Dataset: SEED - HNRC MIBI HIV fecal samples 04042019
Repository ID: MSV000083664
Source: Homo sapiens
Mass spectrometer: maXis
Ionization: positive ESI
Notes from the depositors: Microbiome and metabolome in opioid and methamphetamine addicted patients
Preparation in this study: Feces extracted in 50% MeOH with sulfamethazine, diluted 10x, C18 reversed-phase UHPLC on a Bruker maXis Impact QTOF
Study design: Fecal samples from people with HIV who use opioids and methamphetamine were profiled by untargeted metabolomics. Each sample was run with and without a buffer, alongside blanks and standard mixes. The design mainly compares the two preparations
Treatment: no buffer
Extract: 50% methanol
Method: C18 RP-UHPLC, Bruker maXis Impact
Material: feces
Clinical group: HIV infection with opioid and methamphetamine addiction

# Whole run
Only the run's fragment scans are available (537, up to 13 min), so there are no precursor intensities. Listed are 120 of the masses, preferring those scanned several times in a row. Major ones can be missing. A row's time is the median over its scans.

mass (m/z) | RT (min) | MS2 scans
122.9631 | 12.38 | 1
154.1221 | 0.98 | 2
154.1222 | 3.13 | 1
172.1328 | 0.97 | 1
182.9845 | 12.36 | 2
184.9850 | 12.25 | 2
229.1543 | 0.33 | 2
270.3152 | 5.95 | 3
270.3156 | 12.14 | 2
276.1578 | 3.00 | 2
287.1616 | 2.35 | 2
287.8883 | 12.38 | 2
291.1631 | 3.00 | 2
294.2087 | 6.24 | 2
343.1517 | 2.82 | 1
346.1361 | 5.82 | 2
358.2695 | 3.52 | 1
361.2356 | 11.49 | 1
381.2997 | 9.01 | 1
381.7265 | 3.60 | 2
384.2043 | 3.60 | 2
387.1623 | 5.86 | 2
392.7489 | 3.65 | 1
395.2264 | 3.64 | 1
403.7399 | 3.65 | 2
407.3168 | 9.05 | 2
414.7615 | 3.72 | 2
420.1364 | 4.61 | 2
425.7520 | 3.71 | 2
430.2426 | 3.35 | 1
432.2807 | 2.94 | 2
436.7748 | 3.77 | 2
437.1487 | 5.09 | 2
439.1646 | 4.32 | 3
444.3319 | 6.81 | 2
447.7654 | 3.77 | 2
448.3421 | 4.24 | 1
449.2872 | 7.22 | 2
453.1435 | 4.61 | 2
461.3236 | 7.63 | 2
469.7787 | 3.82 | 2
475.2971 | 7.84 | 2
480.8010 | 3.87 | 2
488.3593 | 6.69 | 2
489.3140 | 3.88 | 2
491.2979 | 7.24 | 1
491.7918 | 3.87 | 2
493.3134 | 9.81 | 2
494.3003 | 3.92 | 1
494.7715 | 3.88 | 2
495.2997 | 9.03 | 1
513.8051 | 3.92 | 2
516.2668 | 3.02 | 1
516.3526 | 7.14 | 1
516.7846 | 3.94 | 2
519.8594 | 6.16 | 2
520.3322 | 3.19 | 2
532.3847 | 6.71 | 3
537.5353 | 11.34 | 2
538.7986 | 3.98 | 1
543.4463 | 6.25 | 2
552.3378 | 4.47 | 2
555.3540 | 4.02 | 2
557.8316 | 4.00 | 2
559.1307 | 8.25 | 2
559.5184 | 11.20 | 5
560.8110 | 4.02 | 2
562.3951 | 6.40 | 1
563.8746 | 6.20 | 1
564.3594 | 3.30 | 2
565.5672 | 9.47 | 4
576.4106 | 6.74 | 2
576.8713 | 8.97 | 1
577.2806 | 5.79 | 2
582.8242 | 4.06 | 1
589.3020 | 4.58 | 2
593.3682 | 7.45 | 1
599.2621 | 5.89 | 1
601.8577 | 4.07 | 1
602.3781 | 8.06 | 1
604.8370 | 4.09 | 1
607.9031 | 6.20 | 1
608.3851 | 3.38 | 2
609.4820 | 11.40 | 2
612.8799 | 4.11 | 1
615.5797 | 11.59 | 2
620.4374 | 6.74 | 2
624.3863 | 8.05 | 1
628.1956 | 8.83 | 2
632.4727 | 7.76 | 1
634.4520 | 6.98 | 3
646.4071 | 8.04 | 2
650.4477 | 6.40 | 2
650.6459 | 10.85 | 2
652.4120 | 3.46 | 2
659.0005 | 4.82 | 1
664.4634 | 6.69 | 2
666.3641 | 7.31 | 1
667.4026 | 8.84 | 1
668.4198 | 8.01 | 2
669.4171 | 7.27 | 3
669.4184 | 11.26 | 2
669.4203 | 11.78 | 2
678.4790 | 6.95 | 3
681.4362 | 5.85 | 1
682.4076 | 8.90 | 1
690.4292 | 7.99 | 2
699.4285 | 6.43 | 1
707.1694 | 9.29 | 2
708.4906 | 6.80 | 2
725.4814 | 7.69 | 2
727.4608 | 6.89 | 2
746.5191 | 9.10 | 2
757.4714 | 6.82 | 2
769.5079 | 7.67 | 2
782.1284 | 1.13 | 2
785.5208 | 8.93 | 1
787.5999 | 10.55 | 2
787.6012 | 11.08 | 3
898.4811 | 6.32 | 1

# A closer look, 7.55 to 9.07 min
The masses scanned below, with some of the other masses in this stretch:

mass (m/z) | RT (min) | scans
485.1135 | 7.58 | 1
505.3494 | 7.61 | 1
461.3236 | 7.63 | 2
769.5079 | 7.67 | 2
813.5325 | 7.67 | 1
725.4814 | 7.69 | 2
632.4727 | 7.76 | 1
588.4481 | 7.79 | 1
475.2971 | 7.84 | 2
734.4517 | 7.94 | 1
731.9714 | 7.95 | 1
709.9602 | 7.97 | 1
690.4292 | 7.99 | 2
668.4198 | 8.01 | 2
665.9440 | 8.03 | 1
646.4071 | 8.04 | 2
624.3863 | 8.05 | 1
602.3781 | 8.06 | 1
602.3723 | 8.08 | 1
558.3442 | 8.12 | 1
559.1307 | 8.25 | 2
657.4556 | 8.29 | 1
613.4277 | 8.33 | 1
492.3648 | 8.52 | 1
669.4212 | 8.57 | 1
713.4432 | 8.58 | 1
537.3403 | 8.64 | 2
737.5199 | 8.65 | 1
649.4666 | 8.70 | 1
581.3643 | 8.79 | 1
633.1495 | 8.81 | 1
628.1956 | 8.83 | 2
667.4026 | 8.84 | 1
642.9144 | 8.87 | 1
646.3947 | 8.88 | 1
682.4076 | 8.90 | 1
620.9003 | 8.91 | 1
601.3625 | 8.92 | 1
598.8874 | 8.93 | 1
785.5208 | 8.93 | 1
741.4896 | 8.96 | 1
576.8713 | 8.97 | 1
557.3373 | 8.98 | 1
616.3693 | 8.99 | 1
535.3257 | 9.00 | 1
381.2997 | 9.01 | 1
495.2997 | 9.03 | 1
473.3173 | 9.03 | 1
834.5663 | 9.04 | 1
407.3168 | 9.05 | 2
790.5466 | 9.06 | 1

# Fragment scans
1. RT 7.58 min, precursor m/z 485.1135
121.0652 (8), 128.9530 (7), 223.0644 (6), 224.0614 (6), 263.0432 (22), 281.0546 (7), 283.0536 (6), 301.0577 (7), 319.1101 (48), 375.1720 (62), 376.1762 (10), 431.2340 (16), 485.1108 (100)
Tentative composition C23H21F3N2NaO3S+. This ion alone may not settle the call.

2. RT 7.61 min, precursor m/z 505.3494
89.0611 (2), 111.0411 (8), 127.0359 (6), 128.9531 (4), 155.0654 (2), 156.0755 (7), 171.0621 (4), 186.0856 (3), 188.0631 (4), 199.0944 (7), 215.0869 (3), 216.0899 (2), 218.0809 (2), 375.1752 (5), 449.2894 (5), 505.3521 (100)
C28H50NaO6+; most likely C28H50O6 as [M+Na]+. No structure assigned.
Peak formulas, by exact mass: m/z 111.0411 C4H8NaO2+; m/z 127.0359 C4H8NaO3+; m/z 171.0621 C6H12NaO4+; m/z 215.0869 C8H16NaO5+; m/z 505.3521 C28H50NaO6+ (precursor)

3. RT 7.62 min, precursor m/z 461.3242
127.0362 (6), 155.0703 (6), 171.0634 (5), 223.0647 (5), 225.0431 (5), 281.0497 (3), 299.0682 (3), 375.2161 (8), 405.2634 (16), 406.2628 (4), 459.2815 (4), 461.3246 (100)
The ion is C26H46NaO5+. A better scan would help confirm this.

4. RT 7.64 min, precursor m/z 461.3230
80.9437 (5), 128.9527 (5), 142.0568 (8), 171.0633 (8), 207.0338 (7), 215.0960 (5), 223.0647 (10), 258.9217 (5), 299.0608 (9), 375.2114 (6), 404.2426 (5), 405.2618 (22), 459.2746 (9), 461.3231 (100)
The ion is C26H46NaO5+. A better scan would help confirm this.

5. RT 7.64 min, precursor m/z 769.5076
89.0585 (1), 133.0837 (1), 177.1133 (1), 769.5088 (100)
Tentative composition C40H74NaO12+. This ion alone may not settle the call.

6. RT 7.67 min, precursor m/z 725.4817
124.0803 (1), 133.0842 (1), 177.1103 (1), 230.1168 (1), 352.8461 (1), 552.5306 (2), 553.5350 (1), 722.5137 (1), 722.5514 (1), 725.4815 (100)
Tentative composition C38H70NaO11+. This ion alone may not settle the call.

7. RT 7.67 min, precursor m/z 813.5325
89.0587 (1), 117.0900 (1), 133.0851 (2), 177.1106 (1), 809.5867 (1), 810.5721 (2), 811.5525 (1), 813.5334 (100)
C42H78NaO13+; most likely C42H78O13 as [M+Na]+. No structure assigned. This ion alone may not settle the call.
Peak formulas, by exact mass: m/z 89.0587 C4H9O2+; m/z 117.0900 C6H13O2+; m/z 133.0851 C6H13O3+; m/z 177.1106 C8H17O4+; m/z 813.5334 C42H78NaO13+ (precursor)

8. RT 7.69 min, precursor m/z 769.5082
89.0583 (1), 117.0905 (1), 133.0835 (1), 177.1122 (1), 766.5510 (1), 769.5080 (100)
Tentative composition C40H74NaO12+. This ion alone may not settle the call.

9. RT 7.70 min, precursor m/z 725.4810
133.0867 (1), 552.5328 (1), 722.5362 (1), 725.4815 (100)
The ion is C38H70NaO11+. This ion alone may not settle the call.

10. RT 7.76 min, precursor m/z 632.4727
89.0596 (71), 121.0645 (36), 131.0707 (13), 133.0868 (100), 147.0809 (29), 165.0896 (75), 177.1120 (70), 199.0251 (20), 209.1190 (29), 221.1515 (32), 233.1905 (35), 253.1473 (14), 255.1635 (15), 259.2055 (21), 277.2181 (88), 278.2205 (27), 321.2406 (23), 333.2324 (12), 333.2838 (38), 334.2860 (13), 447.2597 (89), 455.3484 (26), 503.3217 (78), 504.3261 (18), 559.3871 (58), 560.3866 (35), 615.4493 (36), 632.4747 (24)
The ion is C34H66NO9+. Likely class: Benzene and substituted derivatives.
Peak formulas, by exact mass: m/z 121.0645 C8H9O+; m/z 131.0707 C6H11O3+; m/z 147.0809 C10H11O+; m/z 165.0896 C10H13O2+; m/z 209.1190 C15H15N+•; m/z 221.1515 C14H21O2+; m/z 233.1905 C16H25O+; m/z 259.2055 C18H27O+; m/z 321.2406 C20H33O3+; m/z 447.2597 C22H39O9+ (loss of C12H27N); m/z 503.3217 C26H47O9+ (loss of C8H19N); m/z 632.4747 C34H66NO9+ (precursor)

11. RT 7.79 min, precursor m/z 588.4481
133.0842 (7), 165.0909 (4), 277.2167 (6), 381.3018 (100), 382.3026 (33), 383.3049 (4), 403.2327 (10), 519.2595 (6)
The ion is C32H62NO8+. A better scan would help confirm this.

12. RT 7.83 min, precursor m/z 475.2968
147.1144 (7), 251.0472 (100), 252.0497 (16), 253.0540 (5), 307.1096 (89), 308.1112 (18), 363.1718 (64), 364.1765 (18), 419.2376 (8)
C28H44O4P+; most likely C28H43O4P as [M+H]+. No structure assigned.
Peak formulas, by exact mass: m/z 307.1096 C16H20O4P+ (loss of C12H24); m/z 363.1718 C20H28O4P+ (loss of C8H16)

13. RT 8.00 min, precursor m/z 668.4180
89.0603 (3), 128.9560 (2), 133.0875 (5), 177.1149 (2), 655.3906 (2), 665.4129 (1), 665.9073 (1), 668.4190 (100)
Tentative composition C36H62NO8S+. A better scan would help confirm this.

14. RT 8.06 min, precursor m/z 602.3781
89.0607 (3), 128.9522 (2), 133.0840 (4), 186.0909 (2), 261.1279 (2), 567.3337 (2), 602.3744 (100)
Tentative composition C27H56NO13+. A better scan would help confirm this.

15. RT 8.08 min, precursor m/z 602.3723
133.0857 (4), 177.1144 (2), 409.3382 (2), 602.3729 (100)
Tentative composition C27H56NO13+.
Peak formulas, by exact mass: m/z 133.0857 C6H13O3+; m/z 177.1144 C11H15NO+•; m/z 602.3729 C27H56NO13+ (precursor)

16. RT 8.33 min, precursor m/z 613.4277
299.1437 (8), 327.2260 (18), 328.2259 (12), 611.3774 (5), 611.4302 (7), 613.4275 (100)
C32H62NaO9+; most likely C32H62O9 as [M+Na]+. No structure assigned. This ion alone may not settle the call.

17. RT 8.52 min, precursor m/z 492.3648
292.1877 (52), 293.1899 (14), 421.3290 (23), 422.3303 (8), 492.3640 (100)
C27H51NNaO5+; most likely C27H51NO5 as [M+Na]+. No structure assigned.
Peak formulas, by exact mass: m/z 292.1877 C15H27NNaO3+; m/z 492.3640 C27H51NNaO5+ (precursor)

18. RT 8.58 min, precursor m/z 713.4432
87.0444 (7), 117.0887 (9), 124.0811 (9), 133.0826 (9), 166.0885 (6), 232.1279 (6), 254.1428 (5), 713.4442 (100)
Tentative composition C36H66NaO12+. This ion alone may not settle the call.

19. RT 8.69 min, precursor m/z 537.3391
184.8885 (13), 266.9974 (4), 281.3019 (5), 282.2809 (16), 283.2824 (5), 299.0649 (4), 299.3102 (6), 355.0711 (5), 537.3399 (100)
Tentative composition C28H50NaO8+. This ion alone may not settle the call.

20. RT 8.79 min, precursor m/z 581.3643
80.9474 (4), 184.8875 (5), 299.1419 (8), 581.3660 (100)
Tentative composition C40H45N4+. A better scan would help confirm this.

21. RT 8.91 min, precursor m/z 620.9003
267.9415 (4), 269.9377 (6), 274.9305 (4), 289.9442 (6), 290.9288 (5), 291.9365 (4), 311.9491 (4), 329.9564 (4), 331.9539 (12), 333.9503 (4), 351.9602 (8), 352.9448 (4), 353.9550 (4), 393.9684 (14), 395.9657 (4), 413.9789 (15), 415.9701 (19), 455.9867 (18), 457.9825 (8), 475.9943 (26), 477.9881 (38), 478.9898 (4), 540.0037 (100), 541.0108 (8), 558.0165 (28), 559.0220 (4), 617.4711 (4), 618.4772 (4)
Likely inorganic or metal-containing ion.

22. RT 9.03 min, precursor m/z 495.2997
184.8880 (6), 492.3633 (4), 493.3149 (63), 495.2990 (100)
The ion is C29H45NaO3P+. This ion alone may not settle the call.

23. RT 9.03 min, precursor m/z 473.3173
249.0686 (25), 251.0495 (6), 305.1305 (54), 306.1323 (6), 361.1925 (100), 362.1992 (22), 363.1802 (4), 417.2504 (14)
C29H46O3P+; most likely C29H45O3P as [M+H]+. No structure assigned.
Peak formulas, by exact mass: m/z 305.1305 C17H22O3P+ (loss of C12H24); m/z 361.1925 C21H30O3P+ (loss of C8H16); m/z 362.1992 C21H31O3P+•
Ranked candidates for C29H45O3P [M+H]+: CC(C)(C)c1ccc(OP(C)(=O)Oc2ccc(C(C)(C)C)cc2C(C)(C)C)c(C(C)(C)C)c1 0.25; bis(2,4-ditert-butylphenyl) methyl phosphite, COP(Oc1ccc(C(C)(C)C)cc1C(C)(C)C)Oc1ccc(C(C)(C)C)cc1C(C)(C)C 0.14; Cc1cc(C(C)(C)C)c(OP(O)Oc2ccc(C(C)(C)C)cc2C(C)(C)C)c(C(C)(C)C)c1 0.11; none of these 0.50

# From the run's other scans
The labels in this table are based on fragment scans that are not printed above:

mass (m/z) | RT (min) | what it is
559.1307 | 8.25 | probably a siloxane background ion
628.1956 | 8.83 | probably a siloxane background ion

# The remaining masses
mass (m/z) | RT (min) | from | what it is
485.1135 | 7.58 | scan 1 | tentatively C23H21F3N2NaO3S+
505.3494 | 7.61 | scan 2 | probably C28H50O6 [M+Na]+
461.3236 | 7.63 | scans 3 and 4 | probably C26H46NaO5+
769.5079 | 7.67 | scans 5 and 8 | tentatively C40H74NaO12+
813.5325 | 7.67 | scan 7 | probably C42H78O13 [M+Na]+
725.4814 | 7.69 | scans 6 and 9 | tentatively C38H70NaO11+
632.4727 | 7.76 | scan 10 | C34H66NO9+
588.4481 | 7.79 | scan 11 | probably C32H62NO8+
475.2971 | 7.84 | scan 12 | probably C28H43O4P [M+H]+
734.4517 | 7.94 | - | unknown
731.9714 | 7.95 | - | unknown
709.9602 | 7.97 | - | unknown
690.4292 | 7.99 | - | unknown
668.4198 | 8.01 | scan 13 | tentatively C36H62NO8S+
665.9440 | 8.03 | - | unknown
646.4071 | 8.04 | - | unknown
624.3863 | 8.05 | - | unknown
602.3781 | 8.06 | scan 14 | tentatively C27H56NO13+
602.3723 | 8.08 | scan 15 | tentatively C27H56NO13+
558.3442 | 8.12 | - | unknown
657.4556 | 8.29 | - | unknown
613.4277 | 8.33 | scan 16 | probably C32H62O9 [M+Na]+
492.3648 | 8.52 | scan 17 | probably C27H51NO5 [M+Na]+
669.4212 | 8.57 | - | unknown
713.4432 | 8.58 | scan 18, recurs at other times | tentatively C36H66NaO12+ (perhaps background, or a peak's tail)
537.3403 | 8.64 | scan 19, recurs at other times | tentatively C28H50NaO8+ (perhaps background, or a peak's tail)
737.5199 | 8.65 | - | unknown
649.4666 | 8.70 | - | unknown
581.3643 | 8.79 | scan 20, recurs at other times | tentatively C40H45N4+ (perhaps background, or a peak's tail)
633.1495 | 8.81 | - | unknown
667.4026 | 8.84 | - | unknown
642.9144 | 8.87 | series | probably a PEG-type polymer or detergent, in a series with steps of C2H4O
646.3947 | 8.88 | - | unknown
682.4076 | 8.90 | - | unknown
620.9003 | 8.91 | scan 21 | probably an inorganic or metal-containing ion, in a PEG-type series, so probably a contaminant
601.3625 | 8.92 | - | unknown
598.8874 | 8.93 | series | probably a PEG-type polymer or detergent, in a series with steps of C2H4O
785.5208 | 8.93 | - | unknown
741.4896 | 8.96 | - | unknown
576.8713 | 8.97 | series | probably a PEG-type polymer or detergent, in a series with steps of C2H4O
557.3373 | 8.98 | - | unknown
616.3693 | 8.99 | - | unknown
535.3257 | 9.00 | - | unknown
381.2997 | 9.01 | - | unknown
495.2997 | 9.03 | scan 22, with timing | probably [M+Na]+ of the molecule that gives 473.3173 (C29H45O3P)
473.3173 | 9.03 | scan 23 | probably C29H45O3P [M+H]+
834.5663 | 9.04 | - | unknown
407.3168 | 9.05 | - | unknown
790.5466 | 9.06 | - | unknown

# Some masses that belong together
- At 9.03 min, 2 masses probably come from one molecule, C29H45O3P: 473.3173 [M+H]+ and 495.2997 [M+Na]+.